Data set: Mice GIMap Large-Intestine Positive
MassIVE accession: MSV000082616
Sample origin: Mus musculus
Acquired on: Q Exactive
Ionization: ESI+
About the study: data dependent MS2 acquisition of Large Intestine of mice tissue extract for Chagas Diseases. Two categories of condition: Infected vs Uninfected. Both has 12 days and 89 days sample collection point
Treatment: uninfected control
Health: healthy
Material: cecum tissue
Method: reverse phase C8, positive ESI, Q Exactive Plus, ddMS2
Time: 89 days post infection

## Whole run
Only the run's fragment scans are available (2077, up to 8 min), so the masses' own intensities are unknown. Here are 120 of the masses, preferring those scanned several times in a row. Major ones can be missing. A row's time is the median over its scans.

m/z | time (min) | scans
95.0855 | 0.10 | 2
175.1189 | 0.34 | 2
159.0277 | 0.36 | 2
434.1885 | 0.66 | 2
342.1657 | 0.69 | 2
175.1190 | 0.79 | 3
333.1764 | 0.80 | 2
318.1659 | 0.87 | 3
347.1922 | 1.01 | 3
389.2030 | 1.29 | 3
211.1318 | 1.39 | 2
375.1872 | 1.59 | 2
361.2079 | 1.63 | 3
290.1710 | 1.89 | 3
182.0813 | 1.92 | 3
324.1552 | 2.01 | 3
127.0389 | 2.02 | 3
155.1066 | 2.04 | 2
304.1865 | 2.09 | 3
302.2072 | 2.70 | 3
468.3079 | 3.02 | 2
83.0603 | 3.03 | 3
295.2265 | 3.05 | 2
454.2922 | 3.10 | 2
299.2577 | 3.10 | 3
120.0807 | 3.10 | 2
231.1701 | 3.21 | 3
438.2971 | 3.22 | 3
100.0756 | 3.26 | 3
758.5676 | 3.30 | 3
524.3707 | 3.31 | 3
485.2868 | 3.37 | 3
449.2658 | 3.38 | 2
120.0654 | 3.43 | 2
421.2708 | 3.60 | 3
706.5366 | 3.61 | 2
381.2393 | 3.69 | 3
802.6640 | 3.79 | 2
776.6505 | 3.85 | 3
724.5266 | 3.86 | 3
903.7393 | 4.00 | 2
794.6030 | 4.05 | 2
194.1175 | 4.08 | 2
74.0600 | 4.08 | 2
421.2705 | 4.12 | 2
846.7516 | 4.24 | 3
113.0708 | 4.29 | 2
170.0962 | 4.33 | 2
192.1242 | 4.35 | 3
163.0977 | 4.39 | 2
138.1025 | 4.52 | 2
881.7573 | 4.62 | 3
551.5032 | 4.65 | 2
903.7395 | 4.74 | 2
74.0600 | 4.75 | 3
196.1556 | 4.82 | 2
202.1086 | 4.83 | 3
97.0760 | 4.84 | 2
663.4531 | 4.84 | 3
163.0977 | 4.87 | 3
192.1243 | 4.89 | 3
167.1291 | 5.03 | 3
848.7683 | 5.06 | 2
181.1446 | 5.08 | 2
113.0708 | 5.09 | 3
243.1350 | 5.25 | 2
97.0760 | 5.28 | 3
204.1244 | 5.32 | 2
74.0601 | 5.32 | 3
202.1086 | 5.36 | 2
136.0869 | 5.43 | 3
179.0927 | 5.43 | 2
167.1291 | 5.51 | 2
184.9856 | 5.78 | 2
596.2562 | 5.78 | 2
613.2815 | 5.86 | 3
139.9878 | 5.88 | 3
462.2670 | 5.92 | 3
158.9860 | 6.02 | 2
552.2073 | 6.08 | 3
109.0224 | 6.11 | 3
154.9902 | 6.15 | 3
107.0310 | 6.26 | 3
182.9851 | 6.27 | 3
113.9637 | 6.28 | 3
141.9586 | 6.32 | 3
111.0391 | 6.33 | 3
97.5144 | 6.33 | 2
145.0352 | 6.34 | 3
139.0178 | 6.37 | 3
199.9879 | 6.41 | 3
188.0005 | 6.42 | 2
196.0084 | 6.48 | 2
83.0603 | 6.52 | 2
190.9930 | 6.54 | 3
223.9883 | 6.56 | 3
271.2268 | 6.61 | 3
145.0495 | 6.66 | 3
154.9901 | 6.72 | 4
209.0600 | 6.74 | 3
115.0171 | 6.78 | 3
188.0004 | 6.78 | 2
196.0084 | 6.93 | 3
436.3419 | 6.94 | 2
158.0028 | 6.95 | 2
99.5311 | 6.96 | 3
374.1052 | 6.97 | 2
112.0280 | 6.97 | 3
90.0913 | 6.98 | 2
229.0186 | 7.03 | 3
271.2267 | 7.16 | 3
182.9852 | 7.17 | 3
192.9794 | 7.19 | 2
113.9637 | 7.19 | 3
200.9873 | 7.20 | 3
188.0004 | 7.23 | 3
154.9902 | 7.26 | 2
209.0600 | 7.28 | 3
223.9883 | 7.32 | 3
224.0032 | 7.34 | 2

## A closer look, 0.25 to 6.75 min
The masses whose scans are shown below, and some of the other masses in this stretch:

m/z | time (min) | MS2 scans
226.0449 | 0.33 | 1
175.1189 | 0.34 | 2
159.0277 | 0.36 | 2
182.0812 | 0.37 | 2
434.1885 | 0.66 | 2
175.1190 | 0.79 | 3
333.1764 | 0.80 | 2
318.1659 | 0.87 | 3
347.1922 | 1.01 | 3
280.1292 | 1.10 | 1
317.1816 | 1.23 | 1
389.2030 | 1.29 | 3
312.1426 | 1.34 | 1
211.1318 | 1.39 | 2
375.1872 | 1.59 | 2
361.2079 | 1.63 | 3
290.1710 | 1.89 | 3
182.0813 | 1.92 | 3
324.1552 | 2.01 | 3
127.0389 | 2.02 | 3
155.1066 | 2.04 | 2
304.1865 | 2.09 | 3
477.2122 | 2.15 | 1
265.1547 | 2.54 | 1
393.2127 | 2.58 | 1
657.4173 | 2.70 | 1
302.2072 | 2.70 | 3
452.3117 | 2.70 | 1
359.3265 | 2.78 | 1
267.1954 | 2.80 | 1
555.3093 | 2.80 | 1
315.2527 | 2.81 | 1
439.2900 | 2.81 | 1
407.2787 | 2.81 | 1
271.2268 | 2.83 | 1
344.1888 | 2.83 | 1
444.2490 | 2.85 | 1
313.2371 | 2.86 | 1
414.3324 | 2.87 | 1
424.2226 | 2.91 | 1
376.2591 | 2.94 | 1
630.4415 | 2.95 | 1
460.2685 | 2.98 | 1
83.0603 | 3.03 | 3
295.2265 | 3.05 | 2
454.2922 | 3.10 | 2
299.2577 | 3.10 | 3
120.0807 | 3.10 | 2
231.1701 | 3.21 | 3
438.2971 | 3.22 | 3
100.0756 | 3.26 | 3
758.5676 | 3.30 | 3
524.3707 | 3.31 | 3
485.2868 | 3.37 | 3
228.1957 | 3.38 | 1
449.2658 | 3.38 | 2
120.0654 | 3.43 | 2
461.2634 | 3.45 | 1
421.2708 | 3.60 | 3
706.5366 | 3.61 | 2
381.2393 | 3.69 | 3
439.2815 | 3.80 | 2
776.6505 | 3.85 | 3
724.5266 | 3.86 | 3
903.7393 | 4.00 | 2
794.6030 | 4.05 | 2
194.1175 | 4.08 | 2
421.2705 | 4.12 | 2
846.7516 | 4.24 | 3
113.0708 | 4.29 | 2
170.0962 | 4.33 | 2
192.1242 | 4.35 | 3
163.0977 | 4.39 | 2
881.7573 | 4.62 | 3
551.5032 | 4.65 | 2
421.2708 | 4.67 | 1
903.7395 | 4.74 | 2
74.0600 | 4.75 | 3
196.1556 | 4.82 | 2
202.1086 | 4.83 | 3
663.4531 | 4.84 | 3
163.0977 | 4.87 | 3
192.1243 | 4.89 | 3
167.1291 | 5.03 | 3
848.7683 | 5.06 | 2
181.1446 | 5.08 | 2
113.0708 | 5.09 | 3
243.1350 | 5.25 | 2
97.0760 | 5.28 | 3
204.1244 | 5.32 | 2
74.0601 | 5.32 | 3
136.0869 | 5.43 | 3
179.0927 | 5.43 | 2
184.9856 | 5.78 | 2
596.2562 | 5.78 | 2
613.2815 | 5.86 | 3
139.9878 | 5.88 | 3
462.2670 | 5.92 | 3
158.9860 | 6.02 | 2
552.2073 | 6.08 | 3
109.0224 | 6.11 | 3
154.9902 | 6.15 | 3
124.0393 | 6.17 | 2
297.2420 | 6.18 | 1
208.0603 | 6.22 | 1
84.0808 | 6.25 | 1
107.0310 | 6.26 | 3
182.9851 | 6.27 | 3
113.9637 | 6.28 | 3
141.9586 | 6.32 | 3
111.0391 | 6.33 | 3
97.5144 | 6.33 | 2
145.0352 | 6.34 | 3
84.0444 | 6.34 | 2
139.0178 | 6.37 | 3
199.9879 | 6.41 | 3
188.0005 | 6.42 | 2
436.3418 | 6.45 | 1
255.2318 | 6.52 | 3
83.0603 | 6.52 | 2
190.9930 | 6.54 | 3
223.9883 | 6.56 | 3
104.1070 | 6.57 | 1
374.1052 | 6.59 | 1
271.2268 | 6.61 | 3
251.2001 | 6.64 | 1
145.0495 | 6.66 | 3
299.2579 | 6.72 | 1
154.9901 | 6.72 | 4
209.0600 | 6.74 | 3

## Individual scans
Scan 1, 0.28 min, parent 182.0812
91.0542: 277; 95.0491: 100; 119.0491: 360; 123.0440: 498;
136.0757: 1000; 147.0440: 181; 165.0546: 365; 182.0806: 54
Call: Neutral formula C9H11NO3 ([M+H]+); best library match Tyrosine, SMILES NC(Cc1ccc(O)cc1)C(=O)O.
Peak assignments:
- 91.0542 = C7H7+ (loss of C2H5NO3)
- 95.0491 = C6H7O+ (loss of C3H5NO2)
- 119.0491 = C8H7O+ (loss of CH5NO2)
- 123.0440 = C7H7O2+ (loss of C2H5NO)
- 136.0757 = C8H10NO+ (loss of CH2O2)
- 147.0440 = C9H7O2+ (loss of H2O + NH3)
- 165.0546 = C9H9O3+ (loss of NH3)
- 182.0806 = C9H12NO3+ precursor

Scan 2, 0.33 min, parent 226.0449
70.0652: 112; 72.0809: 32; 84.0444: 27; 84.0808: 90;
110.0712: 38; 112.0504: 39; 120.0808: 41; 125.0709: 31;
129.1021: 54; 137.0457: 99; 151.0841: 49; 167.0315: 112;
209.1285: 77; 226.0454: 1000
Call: Comes out with scan 1, and together they fit one molecule, C9H11NO3, as [M+H]+ there and [M+2Na-H]+ here. Without that clue: Small ions: 112.0504 C4H6N3O+, 84.0444 C4H6NO+.

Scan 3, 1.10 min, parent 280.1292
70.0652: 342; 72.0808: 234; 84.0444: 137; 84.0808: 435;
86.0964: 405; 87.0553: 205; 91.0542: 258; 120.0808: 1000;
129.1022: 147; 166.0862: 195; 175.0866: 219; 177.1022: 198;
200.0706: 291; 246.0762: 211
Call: [M+H]+ of C13H17N3O4; a weak lead is asparaginyl-phenylalanine, NC(=O)CC(N)C(=O)NC(Cc1ccccc1)C(=O)O or something close to it. (p = 0.68).
Peak assignments:
- 70.0652 = C4H8N+
- 72.0808 = C4H10N+
- 84.0444 = C4H6NO+
- 84.0808 = C5H10N+
- 86.0964 = C5H12N+
- 87.0553 = C3H7N2O+
- 91.0542 = C7H7+
- 120.0808 = C8H10N+
- 129.1022 = C6H13N2O+
- 166.0862 = C9H12NO2+
- 175.0866 = C10H11N2O+
- 177.1022 = C10H13N2O+
- 200.0706 = C12H10NO2+

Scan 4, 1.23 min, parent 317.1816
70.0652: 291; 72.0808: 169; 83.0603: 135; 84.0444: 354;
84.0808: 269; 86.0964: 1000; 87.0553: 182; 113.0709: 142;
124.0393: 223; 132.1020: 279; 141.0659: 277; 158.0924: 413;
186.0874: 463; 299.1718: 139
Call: [M+H]+ of C13H24N4O5; a weak lead is Asn-Ala-Ile, CCC(C)C(NC(=O)C(C)NC(=O)C(N)CC(N)=O)C(=O)O or something close to it. (p = 0.51). Likely class: Polypeptides.
Peak assignments:
- 70.0652 = C4H8N+
- 72.0808 = C4H10N+
- 83.0603 = C4H7N2+
- 84.0444 = C4H6NO+
- 84.0808 = C5H10N+
- 86.0964 = C5H12N+
- 87.0553 = C3H7N2O+
- 113.0709 = C5H9N2O+
- 124.0393 = C6H6NO2+
- 132.1020 = C6H14NO2+
- 141.0659 = C6H9N2O2+
- 158.0924 = C6H12N3O2+
- 186.0874 = C7H12N3O3+
- 299.1718 = C13H23N4O4+ (loss of H2O)
Chance of each structure for C13H24N4O5 [M+H]+:
- Asn-Ala-Ile, CCC(C)C(NC(=O)C(C)NC(=O)C(N)CC(N)=O)C(=O)O (40%)
- Asn-Ala-Leu, CC(C)CC(NC(=O)C(C)NC(=O)C(N)CC(N)=O)C(=O)O (9%)
- none of these (51%)

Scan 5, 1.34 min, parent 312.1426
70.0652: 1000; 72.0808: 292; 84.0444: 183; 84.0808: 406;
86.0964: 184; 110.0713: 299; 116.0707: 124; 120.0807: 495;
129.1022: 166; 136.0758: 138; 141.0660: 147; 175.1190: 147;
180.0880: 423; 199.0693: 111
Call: Small ions: 141.0660 C6H9N2O2+, 136.0758 C8H10NO+, 129.1022 C6H13N2O+, 120.0807 C8H10N+, 116.0707 C5H10NO2+, 110.0713 C5H8N3+, 86.0964 C5H12N+, 84.0808 C5H10N+, 84.0444 C4H6NO+, 72.0808 C4H10N+, 70.0652 C4H8N+.

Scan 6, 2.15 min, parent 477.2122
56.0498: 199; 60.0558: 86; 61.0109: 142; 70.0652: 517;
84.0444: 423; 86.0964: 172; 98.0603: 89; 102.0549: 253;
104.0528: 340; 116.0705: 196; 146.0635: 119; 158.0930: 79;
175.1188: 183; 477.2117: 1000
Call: Likely formula C18H32N6O7S ([M+H]+, ion C18H33N6O7S+). (p = 0.97).
Peak assignments:
- 56.0498 = C3H6N+
- 61.0109 = C2H5S+
- 70.0652 = C4H8N+
- 84.0444 = C4H6NO+
- 86.0964 = C5H12N+
- 98.0603 = C5H8NO+
- 102.0549 = C4H8NO2+
- 104.0528 = C4H10NS+
- 116.0705 = C5H10NO2+
- 146.0635 = C6H12NOS+
- 158.0930 = C6H12N3O2+
- 175.1188 = C6H15N4O2+
- 477.2117 = C18H33N6O7S+ precursor
Chance of each structure for C18H32N6O7S [M+H]+:
- CSCCC(NC(C)=O)C(=O)NC(CCC(=O)O)C(=O)NC(CCCNC(=N)N)C(=O)O (in silico) (11%)
- none of these (89%)

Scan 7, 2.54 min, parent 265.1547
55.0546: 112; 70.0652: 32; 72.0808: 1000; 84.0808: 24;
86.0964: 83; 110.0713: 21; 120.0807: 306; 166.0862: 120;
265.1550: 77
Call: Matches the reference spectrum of Valylphenylalanine. Formula C14H20N2O3, ion [M+H]+, structure CC(C)C(N)C(O)=NC(Cc1ccccc1)C(=O)O.
Peak assignments:
- 55.0546 = C4H7+
- 70.0652 = C4H8N+
- 72.0808 = C4H10N+ from *C(N)C(C)C
- 84.0808 = C5H10N+
- 86.0964 = C5H12N+
- 120.0807 = C8H10N+ phenylalanine immonium
- 166.0862 = C9H12NO2+ (loss of C5H9NO)
- 265.1550 = C14H21N2O3+ precursor

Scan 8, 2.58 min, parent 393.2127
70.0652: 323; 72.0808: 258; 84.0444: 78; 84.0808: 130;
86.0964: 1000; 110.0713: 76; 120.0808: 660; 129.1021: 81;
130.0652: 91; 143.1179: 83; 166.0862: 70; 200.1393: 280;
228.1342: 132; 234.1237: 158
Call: Likely formula C19H28N4O5 ([M+H]+, ion C19H29N4O5+). (p = 0.97). Likely class: Polypeptides.
Peak assignments:
- 70.0652 = C4H8N+
- 72.0808 = C4H10N+
- 84.0444 = C4H6NO+
- 84.0808 = C5H10N+
- 86.0964 = C5H12N+
- 110.0713 = C5H8N3+
- 120.0808 = C8H10N+
- 129.1021 = C6H13N2O+
- 130.0652 = C9H8N+
- 143.1179 = C7H15N2O+
- 166.0862 = C9H12NO2+
- 200.1393 = C9H18N3O2+
- 228.1342 = C10H18N3O3+
- 234.1237 = C12H16N3O2+

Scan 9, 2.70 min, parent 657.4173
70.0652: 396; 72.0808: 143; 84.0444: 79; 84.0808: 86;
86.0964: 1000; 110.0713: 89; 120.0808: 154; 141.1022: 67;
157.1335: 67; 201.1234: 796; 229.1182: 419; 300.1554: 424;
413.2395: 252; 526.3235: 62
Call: Likely formula C31H56N6O9 ([M+H]+, ion C31H57N6O9+). (p = 0.91).
Peak assignments:
- 70.0652 = C4H8N+
- 72.0808 = C4H10N+
- 84.0444 = C4H6NO+
- 84.0808 = C5H10N+
- 86.0964 = C5H12N+
- 110.0713 = C5H8N3+
- 120.0808 = C8H10N+
- 141.1022 = C7H13N2O+
- 157.1335 = C8H17N2O+
- 201.1234 = C9H17N2O3+
- 229.1182 = C10H17N2O4+
- 300.1554 = C13H22N3O5+
- 413.2395 = C19H33N4O6+
- 526.3235 = C25H44N5O7+

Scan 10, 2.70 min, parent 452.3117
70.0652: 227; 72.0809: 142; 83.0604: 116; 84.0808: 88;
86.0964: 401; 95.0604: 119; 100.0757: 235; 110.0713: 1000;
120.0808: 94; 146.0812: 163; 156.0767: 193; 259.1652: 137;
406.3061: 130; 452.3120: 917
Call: Likely formula C24H41N3O5 ([M+H]+, ion C24H42N3O5+). This scan alone may not settle the call. (p = 0.85).
Peak assignments:
- 70.0652 = C4H8N+
- 72.0809 = C4H10N+
- 83.0604 = C4H7N2+
- 84.0808 = C5H10N+
- 86.0964 = C5H12N+
- 95.0604 = C5H7N2+
- 100.0757 = C5H10NO+
- 110.0713 = C5H8N3+
- 120.0808 = C8H10N+
- 146.0812 = C6H12NO3+
- 156.0767 = C6H10N3O2+
- 259.1652 = C12H23N2O4+
- 406.3061 = C23H40N3O3+ (loss of CH2O2)
- 452.3120 = C24H42N3O5+ precursor
Chance of each structure for C24H41N3O5 [M+H]+:
- O=C(O)CCCCCCCCCCCCCCCCC(=O)NC(Cc1cnc[nH]1)C(=O)O (in silico) (8%)
- O=C(CCCCCCCC1OC1CCCCCCCCO)NC(Cc1cnc[nH]1)C(=O)O (in silico) (5%)
- none of these (87%)

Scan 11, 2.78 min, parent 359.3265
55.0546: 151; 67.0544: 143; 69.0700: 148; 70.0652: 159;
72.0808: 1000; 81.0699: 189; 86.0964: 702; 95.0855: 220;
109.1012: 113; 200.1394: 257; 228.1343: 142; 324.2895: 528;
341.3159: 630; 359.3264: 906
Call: Likely formula C20H42N2O3 ([M+H]+, ion C20H43N2O3+). (p = 0.75).
Peak assignments:
- 55.0546 = C4H7+
- 67.0544 = C5H7+
- 69.0700 = C5H9+
- 70.0652 = C4H8N+
- 72.0808 = C4H10N+
- 81.0699 = C6H9+
- 86.0964 = C5H12N+
- 95.0855 = C7H11+
- 109.1012 = C8H13+
- 324.2895 = C20H38NO2+ (loss of H2O + NH3)
- 341.3159 = C20H41N2O2+ (loss of H2O)
- 359.3264 = C20H43N2O3+ precursor
Chance of each structure for C20H42N2O3 [M+H]+:
- NCCCCNC(=O)CCCCCCCC(O)CCCCCCCO (in silico) (6%)
- NCCCCNC(=O)CCCCCCCCC(O)CCCCCCO (in silico) (4%)
- none of these (90%)

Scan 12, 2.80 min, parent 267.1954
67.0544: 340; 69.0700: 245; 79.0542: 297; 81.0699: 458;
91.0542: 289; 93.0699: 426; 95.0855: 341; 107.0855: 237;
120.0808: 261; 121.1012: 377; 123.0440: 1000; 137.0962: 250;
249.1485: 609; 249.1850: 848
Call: Mass differences fit H2O to 249.1850. Small ions: 137.0962 C9H13O+, 123.0440 C7H7O2+, 121.1012 C9H13+, 107.0855 C8H11+, 95.0855 C7H11+, 93.0699 C7H9+, 91.0542 C7H7+, 81.0699 C6H9+, 79.0542 C6H7+, 69.0700 C5H9+, 67.0544 C5H7+.

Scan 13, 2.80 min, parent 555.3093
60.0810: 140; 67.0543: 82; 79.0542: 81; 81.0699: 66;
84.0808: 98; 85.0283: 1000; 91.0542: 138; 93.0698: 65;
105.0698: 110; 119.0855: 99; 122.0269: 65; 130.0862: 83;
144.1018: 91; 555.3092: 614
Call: Tentative formulas, best first: C28H47N2O7S+ 0.59. Assuming C28H47N2O7S+: assigned ions: 144.1018 C7H14NO2+, 130.0862 C6H12NO2+, 122.0269 C3H8NO2S+, 119.0855 C9H11+, 105.0698 C8H9+, 93.0698 C7H9+, 91.0542 C7H7+, 85.0283 C4H5O2+, 84.0808 C5H10N+, 81.0699 C6H9+, 79.0542 C6H7+, 67.0543 C5H7+, 60.0810 C3H10N+.

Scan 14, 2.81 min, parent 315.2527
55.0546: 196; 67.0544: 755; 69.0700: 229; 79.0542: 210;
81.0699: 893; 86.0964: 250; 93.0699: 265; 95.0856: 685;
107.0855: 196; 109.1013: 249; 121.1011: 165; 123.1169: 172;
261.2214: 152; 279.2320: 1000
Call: Mass differences fit 2 H2O to 279.2320, 3 H2O to 261.2214. Small ions: 123.1169 C9H15+, 109.1013 C8H13+, 107.0855 C8H11+, 95.0856 C7H11+, 93.0699 C7H9+, 86.0964 C5H12N+, 81.0699 C6H9+, 79.0542 C6H7+, 69.0700 C5H9+, 67.0544 C5H7+, 55.0546 C4H7+.

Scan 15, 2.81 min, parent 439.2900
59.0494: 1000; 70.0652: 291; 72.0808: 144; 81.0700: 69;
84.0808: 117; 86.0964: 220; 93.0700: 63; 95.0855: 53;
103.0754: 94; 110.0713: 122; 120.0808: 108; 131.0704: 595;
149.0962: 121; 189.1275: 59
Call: Small ions: 149.0962 C10H13O+, 131.0704 C6H11O3+, 120.0808 C8H10N+, 110.0713 C5H8N3+, 103.0754 C5H11O2+, 95.0855 C7H11+, 93.0700 C7H9+, 86.0964 C5H12N+, 84.0808 C5H10N+, 81.0700 C6H9+, 72.0808 C4H10N+, 70.0652 C4H8N+, 59.0494 C3H7O+.

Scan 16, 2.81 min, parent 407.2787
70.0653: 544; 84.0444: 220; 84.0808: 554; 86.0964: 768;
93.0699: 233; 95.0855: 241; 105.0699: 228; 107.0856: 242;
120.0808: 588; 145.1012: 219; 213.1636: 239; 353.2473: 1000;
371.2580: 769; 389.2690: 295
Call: Mass differences fit H2O to 389.2690, 2 H2O to 371.2580, 3 H2O to 353.2473. Small ions: 145.1012 C11H13+, 120.0808 C8H10N+, 107.0856 C8H11+, 105.0699 C8H9+, 95.0855 C7H11+, 93.0699 C7H9+, 86.0964 C5H12N+, 84.0808 C5H10N+, 84.0444 C4H6NO+, 70.0653 C4H8N+.

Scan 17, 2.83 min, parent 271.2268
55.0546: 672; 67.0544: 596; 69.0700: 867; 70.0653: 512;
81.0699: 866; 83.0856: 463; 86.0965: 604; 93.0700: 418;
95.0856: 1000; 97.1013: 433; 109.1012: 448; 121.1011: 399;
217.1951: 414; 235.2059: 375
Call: Mass differences fit 2 H2O to 235.2059, 3 H2O to 217.1951. Small ions: 109.1012 C8H13+, 97.1013 C7H13+, 95.0856 C7H11+, 83.0856 C6H11+, 81.0699 C6H9+, 70.0653 C4H8N+, 69.0700 C5H9+, 67.0544 C5H7+, 55.0546 C4H7+.

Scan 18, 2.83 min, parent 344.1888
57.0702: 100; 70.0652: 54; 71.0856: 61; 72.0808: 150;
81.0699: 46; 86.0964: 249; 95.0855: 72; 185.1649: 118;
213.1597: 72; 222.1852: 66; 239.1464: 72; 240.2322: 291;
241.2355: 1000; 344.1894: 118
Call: Tentative composition C17H30NO4S+. This scan alone may not settle the call. Some main peaks are unassigned, so the spectrum may be mixed.

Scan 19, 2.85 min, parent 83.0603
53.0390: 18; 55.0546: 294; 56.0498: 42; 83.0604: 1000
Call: Likely formula C4H6N2 ([M+H]+, ion C4H7N2+).

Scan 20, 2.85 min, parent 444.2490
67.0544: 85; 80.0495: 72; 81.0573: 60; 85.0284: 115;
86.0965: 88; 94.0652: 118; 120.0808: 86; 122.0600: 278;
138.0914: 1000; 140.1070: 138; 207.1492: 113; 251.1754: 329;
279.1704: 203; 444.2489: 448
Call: Tentative formulas, best first: C24H34N3O5+ 0.73. If right, neutral C24H33N3O5, [M+H]+. Assuming C24H34N3O5+: peaks explained: 279.1704 C15H23N2O3+, 251.1754 C14H23N2O2+, 207.1492 C12H19N2O+, 140.1070 C8H14NO+, 138.0914 C8H12NO+, 122.0600 C7H8NO+, 120.0808 C8H10N+, 94.0652 C6H8N+, 86.0965 C5H12N+, 85.0284 C4H5O2+, 80.0495 C5H6N+, 67.0544 C5H7+.

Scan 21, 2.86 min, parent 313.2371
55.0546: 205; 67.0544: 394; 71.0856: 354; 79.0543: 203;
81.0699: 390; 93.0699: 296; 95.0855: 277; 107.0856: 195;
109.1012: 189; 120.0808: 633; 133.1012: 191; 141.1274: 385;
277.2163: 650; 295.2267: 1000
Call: Mass differences fit H2O to 295.2267, 2 H2O to 277.2163. Small ions: 141.1274 C9H17O+, 120.0808 C8H10N+, 109.1012 C8H13+, 107.0856 C8H11+, 95.0855 C7H11+, 93.0699 C7H9+, 81.0699 C6H9+, 79.0543 C6H7+, 71.0856 C5H11+, 67.0544 C5H7+, 55.0546 C4H7+.

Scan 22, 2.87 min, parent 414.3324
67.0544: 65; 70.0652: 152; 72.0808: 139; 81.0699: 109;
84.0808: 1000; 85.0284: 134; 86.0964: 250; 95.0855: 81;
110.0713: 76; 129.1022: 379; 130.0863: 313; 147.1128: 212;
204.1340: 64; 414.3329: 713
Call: Tentative formulas, best first: C22H44N3O4+ 0.65. If right, neutral C22H43N3O4, [M+H]+. Assuming C22H44N3O4+: peaks explained: 204.1340 C8H18N3O3+, 147.1128 C6H15N2O2+, 130.0863 C6H12NO2+, 129.1022 C6H13N2O+, 110.0713 C5H8N3+, 95.0855 C7H11+, 86.0964 C5H12N+, 85.0284 C4H5O2+, 84.0808 C5H10N+, 81.0699 C6H9+, 72.0808 C4H10N+, 70.0652 C4H8N+, 67.0544 C5H7+.

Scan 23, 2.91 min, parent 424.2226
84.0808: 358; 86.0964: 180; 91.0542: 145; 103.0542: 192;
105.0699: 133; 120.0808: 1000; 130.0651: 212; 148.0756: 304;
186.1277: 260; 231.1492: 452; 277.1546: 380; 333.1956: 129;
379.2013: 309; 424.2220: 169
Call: Likely formula C24H29N3O4 ([M+H]+, ion C24H30N3O4+). (p = 0.77).
Peak assignments:
- 84.0808 = C5H10N+
- 86.0964 = C5H12N+
- 91.0542 = C7H7+
- 103.0542 = C8H7+
- 105.0699 = C8H9+
- 120.0808 = C8H10N+
- 130.0651 = C9H8N+
- 148.0756 = C9H10NO+
- 186.1277 = C13H16N+
- 231.1492 = C14H19N2O+
- 277.1546 = C15H21N2O3+
- 333.1956 = C22H25N2O+ (loss of C2H5NO3)
- 379.2013 = C23H27N2O3+ (loss of CH3NO)
- 424.2220 = C24H30N3O4+ precursor

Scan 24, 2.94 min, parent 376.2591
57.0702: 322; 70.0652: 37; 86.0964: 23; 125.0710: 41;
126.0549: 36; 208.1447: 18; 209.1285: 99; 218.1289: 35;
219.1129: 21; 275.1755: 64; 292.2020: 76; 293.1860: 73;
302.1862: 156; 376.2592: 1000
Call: Likely CC(C)(C)C(=O)Nc1cc(NC(=O)C(C)(C)C)cc(NC(=O)C(C)(C)C)c1 (C21H33N3O3, [M+H]+). (p = 0.75).
Peak assignments:
- 57.0702 = C4H9+ from *C(C)(C)C
- 70.0652 = C4H8N+
- 86.0964 = C5H12N+
- 125.0710 = C6H9N2O+
- 126.0549 = C6H8NO2+
- 208.1447 = C11H18N3O+
- 209.1285 = C11H17N2O2+
- 218.1289 = C12H16N3O+
- 219.1129 = C12H15N2O2+
- 275.1755 = C16H23N2O2+ from *c1cc(NC(=O)C(C)(C)C)cc(NC(=O)C(C)(C)C)c1
- 292.2020 = C16H26N3O2+ from *Nc1cc(NC(=O)C(C)(C)C)cc(NC(=O)C(C)(C)C)c1
- 293.1860 = C16H25N2O3+ (loss of C5H9N)
- 302.1862 = C17H24N3O2+ (loss of C4H10O)
- 376.2592 = C21H34N3O3+ precursor
Chance of each structure for C21H33N3O3 [M+H]+:
- CC(C)(C)C(=O)Nc1cc(NC(=O)C(C)(C)C)cc(NC(=O)C(C)(C)C)c1 (75%)
- none of these (25%)

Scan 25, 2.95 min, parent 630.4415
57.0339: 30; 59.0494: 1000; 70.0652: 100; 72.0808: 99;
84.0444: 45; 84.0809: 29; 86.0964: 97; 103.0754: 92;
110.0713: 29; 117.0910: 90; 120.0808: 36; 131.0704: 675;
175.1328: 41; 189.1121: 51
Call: Tentative composition C30H64NO12+. (p = 0.57).
Peak assignments:
- 59.0494 = C3H7O+
- 103.0754 = C5H11O2+
- 117.0910 = C6H13O2+
- 131.0704 = C6H11O3+
- 175.1328 = C9H19O3+
- 189.1121 = C9H17O4+
Chance of each structure for C30H60O12 [M+NH4]+:
- CC(O)COC(C)COC(C)COC(C)COC(C)COC(C)COC(C)COC(C)COC(C)COC(C)C(=O)O (in silico) (7%)
- CC(O)COC(C)COC(C)COC(C)COC(C)COC(C)COC(C)COC(C)COC(C)COCCC(=O)O (4%)
- none of these (89%)

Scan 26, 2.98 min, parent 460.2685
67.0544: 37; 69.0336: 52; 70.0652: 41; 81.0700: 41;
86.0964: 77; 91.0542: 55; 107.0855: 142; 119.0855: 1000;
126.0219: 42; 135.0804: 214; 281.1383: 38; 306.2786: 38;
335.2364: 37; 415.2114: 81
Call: Tentative formulas, best first: C26H38NO6+ 0.77. Assuming C26H38NO6+: peaks explained: 415.2114 C24H31O6+, 135.0804 C9H11O+, 119.0855 C9H11+, 107.0855 C8H11+, 91.0542 C7H7+, 86.0964 C5H12N+, 81.0700 C6H9+, 70.0652 C4H8N+, 69.0336 C4H5O+. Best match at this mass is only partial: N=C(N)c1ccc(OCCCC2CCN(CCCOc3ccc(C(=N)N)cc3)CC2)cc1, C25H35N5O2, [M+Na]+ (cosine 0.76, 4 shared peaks).

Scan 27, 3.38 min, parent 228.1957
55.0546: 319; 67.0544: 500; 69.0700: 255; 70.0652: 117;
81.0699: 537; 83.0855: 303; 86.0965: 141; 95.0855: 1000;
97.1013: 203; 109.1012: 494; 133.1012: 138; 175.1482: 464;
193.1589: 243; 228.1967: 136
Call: Tentative composition C13H26NO2+. (p = 0.89).
Peak assignments:
- 55.0546 = C4H7+
- 67.0544 = C5H7+
- 69.0700 = C5H9+
- 70.0652 = C4H8N+
- 81.0699 = C6H9+
- 83.0855 = C6H11+
- 86.0965 = C5H12N+
- 95.0855 = C7H11+
- 97.1013 = C7H13+
- 109.1012 = C8H13+
- 133.1012 = C10H13+
- 175.1482 = C13H19+ (loss of 2 H2O + NH3)
- 193.1589 = C13H21O+ (loss of H2O + NH3)
- 228.1967 = C13H26NO2+ precursor

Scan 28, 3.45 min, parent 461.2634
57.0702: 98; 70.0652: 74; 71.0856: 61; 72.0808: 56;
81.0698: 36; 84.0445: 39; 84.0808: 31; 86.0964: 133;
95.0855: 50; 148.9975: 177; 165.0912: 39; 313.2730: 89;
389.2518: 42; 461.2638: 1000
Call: Small ions: 165.0912 C10H13O2+, 95.0855 C7H11+, 86.0964 C5H12N+, 84.0808 C5H10N+, 84.0445 C4H6NO+, 81.0698 C6H9+, 72.0808 C4H10N+, 71.0856 C5H11+, 70.0652 C4H8N+, 57.0702 C4H9+.

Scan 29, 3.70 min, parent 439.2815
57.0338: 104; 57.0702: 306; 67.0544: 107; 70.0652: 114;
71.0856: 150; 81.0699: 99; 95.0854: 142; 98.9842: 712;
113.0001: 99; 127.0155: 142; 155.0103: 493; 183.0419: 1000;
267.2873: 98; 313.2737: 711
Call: Small ions: 95.0854 C7H11+, 81.0699 C6H9+, 71.0856 C5H11+, 70.0652 C4H8N+, 67.0544 C5H7+, 57.0702 C4H9+, 57.0338 C3H5O+.

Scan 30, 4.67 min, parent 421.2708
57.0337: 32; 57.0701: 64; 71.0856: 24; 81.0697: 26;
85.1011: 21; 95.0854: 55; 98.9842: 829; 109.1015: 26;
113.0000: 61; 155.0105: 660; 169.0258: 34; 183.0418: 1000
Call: Tentative composition C21H42O6P+. (p = 0.58).
Peak assignments:
- 57.0701 = C4H9+
- 95.0854 = C7H11+
- 98.9842 = H4O4P+
- 113.0000 = CH6O4P+
- 155.0105 = C3H8O5P+
- 183.0418 = C5H12O5P+

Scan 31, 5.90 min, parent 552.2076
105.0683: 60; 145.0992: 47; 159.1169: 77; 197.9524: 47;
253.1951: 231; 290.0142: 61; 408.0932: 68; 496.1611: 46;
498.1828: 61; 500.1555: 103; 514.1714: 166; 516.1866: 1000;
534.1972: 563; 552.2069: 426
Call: The ion is best explained as C26H34NO12+.
Peak assignments:
- 159.1169 = C12H15+
- 253.1951 = C19H25+
- 290.0142 = C9H8NO10+
- 408.0932 = C18H18NO10+
- 500.1555 = C25H26NO10+
- 516.1866 = C26H30NO10+ (loss of 2 H2O)
- 534.1972 = C26H32NO11+ (loss of H2O)
- 552.2069 = C26H34NO12+ precursor

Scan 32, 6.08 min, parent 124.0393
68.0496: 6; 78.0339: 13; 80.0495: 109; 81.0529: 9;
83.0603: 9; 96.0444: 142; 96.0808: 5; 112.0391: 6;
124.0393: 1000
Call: The ion is C6H6NO2+. (p = 1.00).
Peak assignments:
- 68.0496 = C4H6N+ (loss of C2O2)
- 78.0339 = C5H4N+ (loss of CH2O2)
- 80.0495 = C5H6N+ (loss of CO2)
- 96.0444 = C5H6NO+ (loss of CO)
- 124.0393 = C6H6NO2+ precursor

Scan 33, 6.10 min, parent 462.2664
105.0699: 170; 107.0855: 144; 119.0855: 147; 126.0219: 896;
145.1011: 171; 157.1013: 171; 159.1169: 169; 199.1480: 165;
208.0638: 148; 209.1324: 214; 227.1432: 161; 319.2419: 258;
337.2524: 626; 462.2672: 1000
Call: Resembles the [M+H-2H2O]+ spectrum of Taurocholic acid (CC(CCC(=O)NCCS(=O)(=O)O)C1CCC2C3C(O)CC4CC(O)CCC4(C)C3CC(O)C12C, m/z 480.2778); the precursor differs by -H2O. Ion formula C26H40NO4S+. Treat the relationship as a lead only.
Peak assignments:
- 105.0699 = C8H9+
- 107.0855 = C8H11+
- 119.0855 = C9H11+
- 126.0219 = C2H8NO3S+
- 145.1011 = C11H13+
- 157.1013 = C12H13+
- 159.1169 = C12H15+
- 199.1480 = C15H19+
- 208.0638 = C7H14NO4S+
- 209.1324 = C16H17+
- 319.2419 = C24H31+
- 337.2524 = C24H33O+
- 462.2672 = C26H40NO4S+ precursor

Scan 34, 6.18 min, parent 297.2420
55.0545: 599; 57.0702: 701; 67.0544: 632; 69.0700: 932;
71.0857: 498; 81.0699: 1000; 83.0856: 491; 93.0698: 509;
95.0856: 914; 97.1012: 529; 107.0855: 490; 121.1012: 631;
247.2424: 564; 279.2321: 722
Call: The ion is C18H33O3+. (p = 1.00).
Peak assignments:
- 55.0545 = C4H7+
- 57.0702 = C4H9+
- 67.0544 = C5H7+
- 69.0700 = C5H9+
- 71.0857 = C5H11+
- 81.0699 = C6H9+
- 83.0856 = C6H11+
- 93.0698 = C7H9+
- 95.0856 = C7H11+
- 97.1012 = C7H13+
- 107.0855 = C8H11+
- 121.1012 = C9H13+
- 279.2321 = C18H31O2+ (loss of H2O)

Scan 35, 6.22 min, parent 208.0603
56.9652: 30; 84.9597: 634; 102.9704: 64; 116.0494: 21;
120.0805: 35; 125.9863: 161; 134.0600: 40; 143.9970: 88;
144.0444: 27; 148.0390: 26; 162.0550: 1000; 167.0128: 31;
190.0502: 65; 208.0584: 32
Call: Likely formula C10H9NO4 ([M+H]+, ion C10H10NO4+). (p = 0.95). Likely class: Indoles and derivatives.
Peak assignments:
- 162.0550 = C9H8NO2+ (loss of CH2O2)
- 190.0502 = C10H8NO3+ (loss of H2O)
- 208.0584 = C10H10NO4+ precursor
Chance of each structure for C10H9NO4 [M+H]+:
- 2-(6-hydroxy-2-oxo-1,3-dihydroindol-3-yl)acetic acid, O=C(O)CC1C(=O)Nc2cc(O)ccc21 (9%)
- 2-(7-hydroxy-2-oxo-1,3-dihydroindol-3-yl)acetic acid, O=C(O)CC1C(=O)Nc2c(O)cccc21 (6%)
- 2-(5-hydroxy-2-oxo-1,3-dihydroindol-3-yl)acetic acid, O=C(O)CC1C(=O)Nc2ccc(O)cc21 (in silico) (4%)
- 2-(5,6-dihydroxy-1H-indol-3-yl)acetic acid, O=C(O)Cc1c[nH]c2cc(O)c(O)cc12 (3%)
- none of these (78%)

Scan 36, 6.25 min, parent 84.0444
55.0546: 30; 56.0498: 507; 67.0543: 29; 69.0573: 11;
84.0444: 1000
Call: The ion is C4H6NO+. Possibly formed in the source. (p = 0.99).
Peak assignments:
- 56.0498 = C3H6N+ (loss of CO)
- 84.0444 = C4H6NO+ precursor

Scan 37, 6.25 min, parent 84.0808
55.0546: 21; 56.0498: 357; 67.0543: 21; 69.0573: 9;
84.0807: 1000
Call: The ion is C5H10N+. (p = 1.00).
Peak assignments:
- 55.0546 = C4H7+ (loss of CH3N)
- 56.0498 = C3H6N+ (loss of C2H4)
- 67.0543 = C5H7+ (loss of NH3)
- 84.0807 = C5H10N+ precursor

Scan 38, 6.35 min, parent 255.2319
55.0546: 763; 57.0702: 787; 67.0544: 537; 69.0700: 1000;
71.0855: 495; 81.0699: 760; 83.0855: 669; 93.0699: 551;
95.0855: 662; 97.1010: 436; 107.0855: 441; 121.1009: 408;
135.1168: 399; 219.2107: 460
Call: FA 16:1, C16H30O2, [M+H]+ (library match).
Peak assignments:
- 55.0546 = C4H7+
- 57.0702 = C4H9+
- 67.0544 = C5H7+
- 69.0700 = C5H9+
- 71.0855 = C5H11+
- 81.0699 = C6H9+
- 83.0855 = C6H11+
- 93.0699 = C7H9+
- 95.0855 = C7H11+
- 97.1010 = C7H13+
- 107.0855 = C8H11+
- 121.1009 = C9H13+
- 135.1168 = C10H15+

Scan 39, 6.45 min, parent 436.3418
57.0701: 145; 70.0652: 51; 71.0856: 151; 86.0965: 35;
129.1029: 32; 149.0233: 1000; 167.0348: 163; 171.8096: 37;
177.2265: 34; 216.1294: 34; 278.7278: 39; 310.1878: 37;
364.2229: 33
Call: Likely formula C26H42O4 ([M+NH4]+, ion C26H46NO4+). (p = 0.98).
Peak assignments:
- 57.0701 = C4H9+
- 71.0856 = C5H11+
- 149.0233 = C8H5O3+
- 167.0348 = C8H7O4+

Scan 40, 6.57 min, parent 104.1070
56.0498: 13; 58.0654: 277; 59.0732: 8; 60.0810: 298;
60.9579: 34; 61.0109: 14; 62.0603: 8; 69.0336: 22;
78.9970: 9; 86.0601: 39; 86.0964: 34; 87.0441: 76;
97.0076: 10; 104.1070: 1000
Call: The ion is C5H14NO+. (p = 0.98).
Peak assignments:
- 56.0498 = C3H6N+
- 58.0654 = C3H8N+ (loss of C2H6O)
- 60.0810 = C3H10N+ (loss of C2H4O)
- 86.0964 = C5H12N+ (loss of H2O)
- 104.1070 = C5H14NO+ precursor

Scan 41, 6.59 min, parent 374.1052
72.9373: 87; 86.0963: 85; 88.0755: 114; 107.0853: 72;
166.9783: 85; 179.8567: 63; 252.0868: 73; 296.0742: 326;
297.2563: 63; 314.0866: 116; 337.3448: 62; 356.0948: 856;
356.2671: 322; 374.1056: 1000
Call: Likely formula C13H21NO10 ([M+Na]+, ion C13H21NNaO10+). (p = 0.93).
Peak assignments:
- 86.0963 = C5H12N+
- 88.0755 = C4H10NO+
- 107.0853 = C8H11+
- 252.0868 = C12H14NO5+
- 296.0742 = C11H15NNaO7+ (loss of C2H6O3)
- 314.0866 = C13H16NO8+
- 356.0948 = C13H19NNaO9+ (loss of H2O)
- 374.1056 = C13H21NNaO10+ precursor
Chance of each structure for C13H21NO10 [M+Na]+:
- N-Acetyl-9-O-acetylneuraminic acid, CC(=O)NC1C(O)CC(O)(C(=O)O)OC1C(O)C(O)COC(C)=O (12%)
- CC(=O)NC1C(OC(C)=O)CC(O)(C(=O)O)OC1C(O)C(O)CO (12%)
- 7-O-Acetyl-N-acetylneuraminic acid, CC(=O)NC1C(O)CC(O)(C(=O)O)OC1C(OC(C)=O)C(O)CO (8%)
- CC(=O)N(C(C)=O)C1C(O)CC(O)(C(=O)O)OC1C(O)C(O)CO (4%)
- CC(=O)NC1C(O)CC(O)(C(=O)O)OC1C(O)C(CO)OC(C)=O (3%)
- none of these (61%)

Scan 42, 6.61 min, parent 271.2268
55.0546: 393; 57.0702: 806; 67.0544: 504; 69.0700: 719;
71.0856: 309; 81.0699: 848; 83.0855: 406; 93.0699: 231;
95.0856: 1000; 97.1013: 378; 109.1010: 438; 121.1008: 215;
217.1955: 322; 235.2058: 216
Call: The ion is C16H31O3+. (p = 0.99).
Peak assignments:
- 55.0546 = C4H7+
- 57.0702 = C4H9+
- 67.0544 = C5H7+
- 69.0700 = C5H9+
- 71.0856 = C5H11+
- 81.0699 = C6H9+
- 83.0855 = C6H11+
- 93.0699 = C7H9+
- 95.0856 = C7H11+
- 97.1013 = C7H13+
- 109.1010 = C8H13+
- 121.1008 = C9H13+
- 217.1955 = C16H25+ (loss of 3 H2O)
- 235.2058 = C16H27O+ (loss of 2 H2O)

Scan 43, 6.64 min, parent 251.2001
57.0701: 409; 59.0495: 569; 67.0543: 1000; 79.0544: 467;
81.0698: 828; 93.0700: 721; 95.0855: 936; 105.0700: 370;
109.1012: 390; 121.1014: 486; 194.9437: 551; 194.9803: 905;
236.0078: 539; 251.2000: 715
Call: The ion is C16H27O2+. (p = 1.00).
Peak assignments:
- 57.0701 = C4H9+
- 59.0495 = C3H7O+
- 67.0543 = C5H7+
- 79.0544 = C6H7+
- 81.0698 = C6H9+
- 93.0700 = C7H9+
- 95.0855 = C7H11+
- 105.0700 = C8H9+
- 109.1012 = C8H13+
- 121.1014 = C9H13+
- 251.2000 = C16H27O2+ precursor

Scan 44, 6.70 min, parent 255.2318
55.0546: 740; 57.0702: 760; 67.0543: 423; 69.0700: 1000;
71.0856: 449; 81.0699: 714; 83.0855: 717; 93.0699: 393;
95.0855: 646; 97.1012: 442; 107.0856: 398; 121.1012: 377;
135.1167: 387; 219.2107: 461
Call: The ion is C16H31O2+. (p = 1.00). Likely class: Fatty Acyls.
Peak assignments:
- 55.0546 = C4H7+
- 57.0702 = C4H9+
- 67.0543 = C5H7+
- 69.0700 = C5H9+
- 71.0856 = C5H11+
- 81.0699 = C6H9+
- 83.0855 = C6H11+
- 93.0699 = C7H9+
- 95.0855 = C7H11+
- 97.1012 = C7H13+
- 107.0856 = C8H11+
- 121.1012 = C9H13+
- 135.1167 = C10H15+
- 219.2107 = C16H27+ (loss of 2 H2O)

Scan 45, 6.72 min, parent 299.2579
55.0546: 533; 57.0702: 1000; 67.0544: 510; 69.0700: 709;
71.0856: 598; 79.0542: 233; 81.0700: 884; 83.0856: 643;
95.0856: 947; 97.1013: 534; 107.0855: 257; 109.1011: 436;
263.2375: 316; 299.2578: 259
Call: The ion is C18H35O3+. (p = 1.00). Likely class: Fatty Acyls.
Peak assignments:
- 55.0546 = C4H7+
- 57.0702 = C4H9+
- 67.0544 = C5H7+
- 69.0700 = C5H9+
- 71.0856 = C5H11+
- 79.0542 = C6H7+
- 81.0700 = C6H9+
- 83.0856 = C6H11+
- 95.0856 = C7H11+
- 97.1013 = C7H13+
- 107.0855 = C8H11+
- 109.1011 = C8H13+
- 263.2375 = C18H31O+ (loss of 2 H2O)
- 299.2578 = C18H35O3+ precursor

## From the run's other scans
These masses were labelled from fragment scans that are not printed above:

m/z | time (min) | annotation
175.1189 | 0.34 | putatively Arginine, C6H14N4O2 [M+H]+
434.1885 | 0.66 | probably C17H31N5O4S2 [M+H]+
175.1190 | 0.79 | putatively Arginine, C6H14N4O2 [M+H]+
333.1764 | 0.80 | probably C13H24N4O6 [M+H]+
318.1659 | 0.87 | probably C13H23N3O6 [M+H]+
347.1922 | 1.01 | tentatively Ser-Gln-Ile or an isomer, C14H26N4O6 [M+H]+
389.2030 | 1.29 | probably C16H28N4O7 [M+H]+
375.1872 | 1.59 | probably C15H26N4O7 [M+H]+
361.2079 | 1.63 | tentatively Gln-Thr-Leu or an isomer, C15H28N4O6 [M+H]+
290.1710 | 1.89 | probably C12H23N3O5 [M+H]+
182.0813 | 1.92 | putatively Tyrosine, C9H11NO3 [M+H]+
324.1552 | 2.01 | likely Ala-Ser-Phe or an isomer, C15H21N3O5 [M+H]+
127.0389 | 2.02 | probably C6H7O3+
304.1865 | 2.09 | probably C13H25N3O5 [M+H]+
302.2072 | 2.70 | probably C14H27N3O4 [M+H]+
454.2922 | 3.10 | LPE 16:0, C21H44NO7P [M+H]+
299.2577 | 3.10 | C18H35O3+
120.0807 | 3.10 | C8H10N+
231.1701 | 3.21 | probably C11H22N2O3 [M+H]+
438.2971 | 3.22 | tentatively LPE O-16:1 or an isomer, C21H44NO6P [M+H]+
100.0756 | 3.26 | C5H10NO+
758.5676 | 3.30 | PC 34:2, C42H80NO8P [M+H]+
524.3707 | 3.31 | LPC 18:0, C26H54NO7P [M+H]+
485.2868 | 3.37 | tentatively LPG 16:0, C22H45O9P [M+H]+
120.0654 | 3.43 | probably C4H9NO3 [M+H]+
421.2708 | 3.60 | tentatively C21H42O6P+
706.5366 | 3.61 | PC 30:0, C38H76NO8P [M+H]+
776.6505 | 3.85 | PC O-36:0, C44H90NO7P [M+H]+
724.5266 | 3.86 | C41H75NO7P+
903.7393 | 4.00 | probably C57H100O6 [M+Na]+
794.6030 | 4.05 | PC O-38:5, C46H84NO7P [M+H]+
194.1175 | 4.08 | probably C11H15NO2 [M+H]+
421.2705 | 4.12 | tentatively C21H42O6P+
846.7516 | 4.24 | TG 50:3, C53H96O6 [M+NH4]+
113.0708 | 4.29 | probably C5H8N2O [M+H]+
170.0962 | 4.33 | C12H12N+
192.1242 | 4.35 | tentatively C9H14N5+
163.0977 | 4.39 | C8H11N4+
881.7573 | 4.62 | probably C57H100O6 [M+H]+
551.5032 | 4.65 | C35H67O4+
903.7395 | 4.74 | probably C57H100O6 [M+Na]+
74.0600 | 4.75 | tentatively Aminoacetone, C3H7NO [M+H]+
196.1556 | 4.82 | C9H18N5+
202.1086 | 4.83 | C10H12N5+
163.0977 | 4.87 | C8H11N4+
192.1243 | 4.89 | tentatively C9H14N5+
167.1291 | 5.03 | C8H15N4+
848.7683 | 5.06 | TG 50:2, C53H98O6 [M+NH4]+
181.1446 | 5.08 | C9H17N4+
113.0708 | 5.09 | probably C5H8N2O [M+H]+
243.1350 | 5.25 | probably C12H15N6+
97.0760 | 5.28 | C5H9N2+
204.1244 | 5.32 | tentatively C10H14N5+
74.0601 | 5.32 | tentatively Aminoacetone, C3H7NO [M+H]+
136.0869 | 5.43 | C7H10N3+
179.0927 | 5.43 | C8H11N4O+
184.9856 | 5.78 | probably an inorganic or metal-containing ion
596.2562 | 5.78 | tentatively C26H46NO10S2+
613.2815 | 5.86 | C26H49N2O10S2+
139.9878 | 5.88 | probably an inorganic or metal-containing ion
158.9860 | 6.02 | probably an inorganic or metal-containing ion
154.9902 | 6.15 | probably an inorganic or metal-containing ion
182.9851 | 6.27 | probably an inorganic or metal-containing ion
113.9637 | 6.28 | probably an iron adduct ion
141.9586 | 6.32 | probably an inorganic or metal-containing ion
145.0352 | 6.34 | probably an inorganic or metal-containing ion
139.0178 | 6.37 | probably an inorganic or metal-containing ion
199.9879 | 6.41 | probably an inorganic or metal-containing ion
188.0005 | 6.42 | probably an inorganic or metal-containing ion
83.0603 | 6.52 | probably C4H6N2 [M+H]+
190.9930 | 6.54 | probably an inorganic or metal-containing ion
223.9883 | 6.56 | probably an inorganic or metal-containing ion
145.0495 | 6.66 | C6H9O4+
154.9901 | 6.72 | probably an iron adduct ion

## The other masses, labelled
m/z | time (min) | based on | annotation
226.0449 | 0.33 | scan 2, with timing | probably [M+2Na-H]+ of the molecule that gives 182.0812 (putatively Tyrosine)
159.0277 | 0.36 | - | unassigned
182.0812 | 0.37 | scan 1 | putatively Tyrosine, C9H11NO3 [M+H]+
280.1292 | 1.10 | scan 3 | tentatively asparaginyl-phenylalanine or an isomer, C13H17N3O4 [M+H]+
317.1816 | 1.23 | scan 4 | tentatively Asn-Ala-Ile or an isomer, C13H24N4O5 [M+H]+
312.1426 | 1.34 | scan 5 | unassigned
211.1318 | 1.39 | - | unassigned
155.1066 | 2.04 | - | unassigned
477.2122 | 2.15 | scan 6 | probably C18H32N6O7S [M+H]+
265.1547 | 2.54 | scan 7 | putatively Valylphenylalanine, C14H20N2O3 [M+H]+
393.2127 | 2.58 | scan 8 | probably C19H28N4O5 [M+H]+
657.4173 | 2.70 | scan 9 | probably C31H56N6O9 [M+H]+
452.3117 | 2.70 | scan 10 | probably C24H41N3O5 [M+H]+
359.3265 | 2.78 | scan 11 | probably C20H42N2O3 [M+H]+
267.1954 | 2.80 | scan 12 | unassigned
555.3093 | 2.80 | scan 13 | unassigned
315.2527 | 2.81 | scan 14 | unassigned
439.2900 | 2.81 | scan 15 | unassigned
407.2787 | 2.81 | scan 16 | unassigned
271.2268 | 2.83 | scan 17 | unassigned
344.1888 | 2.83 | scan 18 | tentatively C17H30NO4S+ (the spectrum may be mixed)
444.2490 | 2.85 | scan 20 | unassigned
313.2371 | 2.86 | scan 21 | unassigned
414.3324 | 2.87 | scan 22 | unassigned
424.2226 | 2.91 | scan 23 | probably C24H29N3O4 [M+H]+
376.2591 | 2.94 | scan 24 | likely CC(C)(C)C(=O)Nc1cc(NC(=O)C(C)(C)C)cc(NC(=O)C(C)(C)C)c1, C21H33N3O3 [M+H]+, usually a lab contaminant
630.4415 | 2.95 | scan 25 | tentatively C30H64NO12+
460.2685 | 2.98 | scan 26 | unassigned
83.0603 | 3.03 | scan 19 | probably C4H6N2 [M+H]+
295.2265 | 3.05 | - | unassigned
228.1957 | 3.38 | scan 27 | tentatively C13H26NO2+
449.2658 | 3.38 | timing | probably [M+H-2H2O]+ of the molecule that gives 485.2868 (tentatively LPG 16:0)
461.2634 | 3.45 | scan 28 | unassigned
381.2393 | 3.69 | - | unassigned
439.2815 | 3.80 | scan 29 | unassigned
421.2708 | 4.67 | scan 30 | tentatively C21H42O6P+
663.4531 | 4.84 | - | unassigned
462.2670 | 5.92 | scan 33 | C26H40NO4S+
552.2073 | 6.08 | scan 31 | C26H34NO12+
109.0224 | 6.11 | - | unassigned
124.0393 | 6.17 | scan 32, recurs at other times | C6H6NO2+ (perhaps background, or a peak's tail)
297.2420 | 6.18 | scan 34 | C18H33O3+
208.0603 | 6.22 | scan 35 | probably C10H9NO4 [M+H]+
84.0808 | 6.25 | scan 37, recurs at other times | C5H10N+ (perhaps background, or a peak's tail)
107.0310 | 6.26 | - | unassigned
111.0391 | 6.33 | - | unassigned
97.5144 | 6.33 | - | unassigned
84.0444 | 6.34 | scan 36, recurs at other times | C4H6NO+ (perhaps background, or a peak's tail)
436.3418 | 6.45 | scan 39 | probably C26H42O4 [M+NH4]+
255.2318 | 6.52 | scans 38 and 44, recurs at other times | putatively FA 16:1, C16H30O2 [M+H]+ (perhaps background, or a peak's tail)
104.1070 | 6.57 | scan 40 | C5H14NO+
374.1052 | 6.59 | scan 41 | probably C13H21NO10 [M+Na]+
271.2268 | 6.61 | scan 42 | C16H31O3+
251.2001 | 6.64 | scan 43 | C16H27O2+
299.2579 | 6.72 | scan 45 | C18H35O3+
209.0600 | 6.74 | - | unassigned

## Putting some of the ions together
- At 0.37 min, 2 masses probably come from one molecule, putatively Tyrosine (C9H11NO3): 182.0812 [M+H]+ and 226.0449 [M+2Na-H]+.
- At 3.37 min, 2 masses probably come from one molecule, tentatively LPG 16:0 (C22H45O9P): 485.2868 [M+H]+ and 449.2658 [M+H-2H2O]+.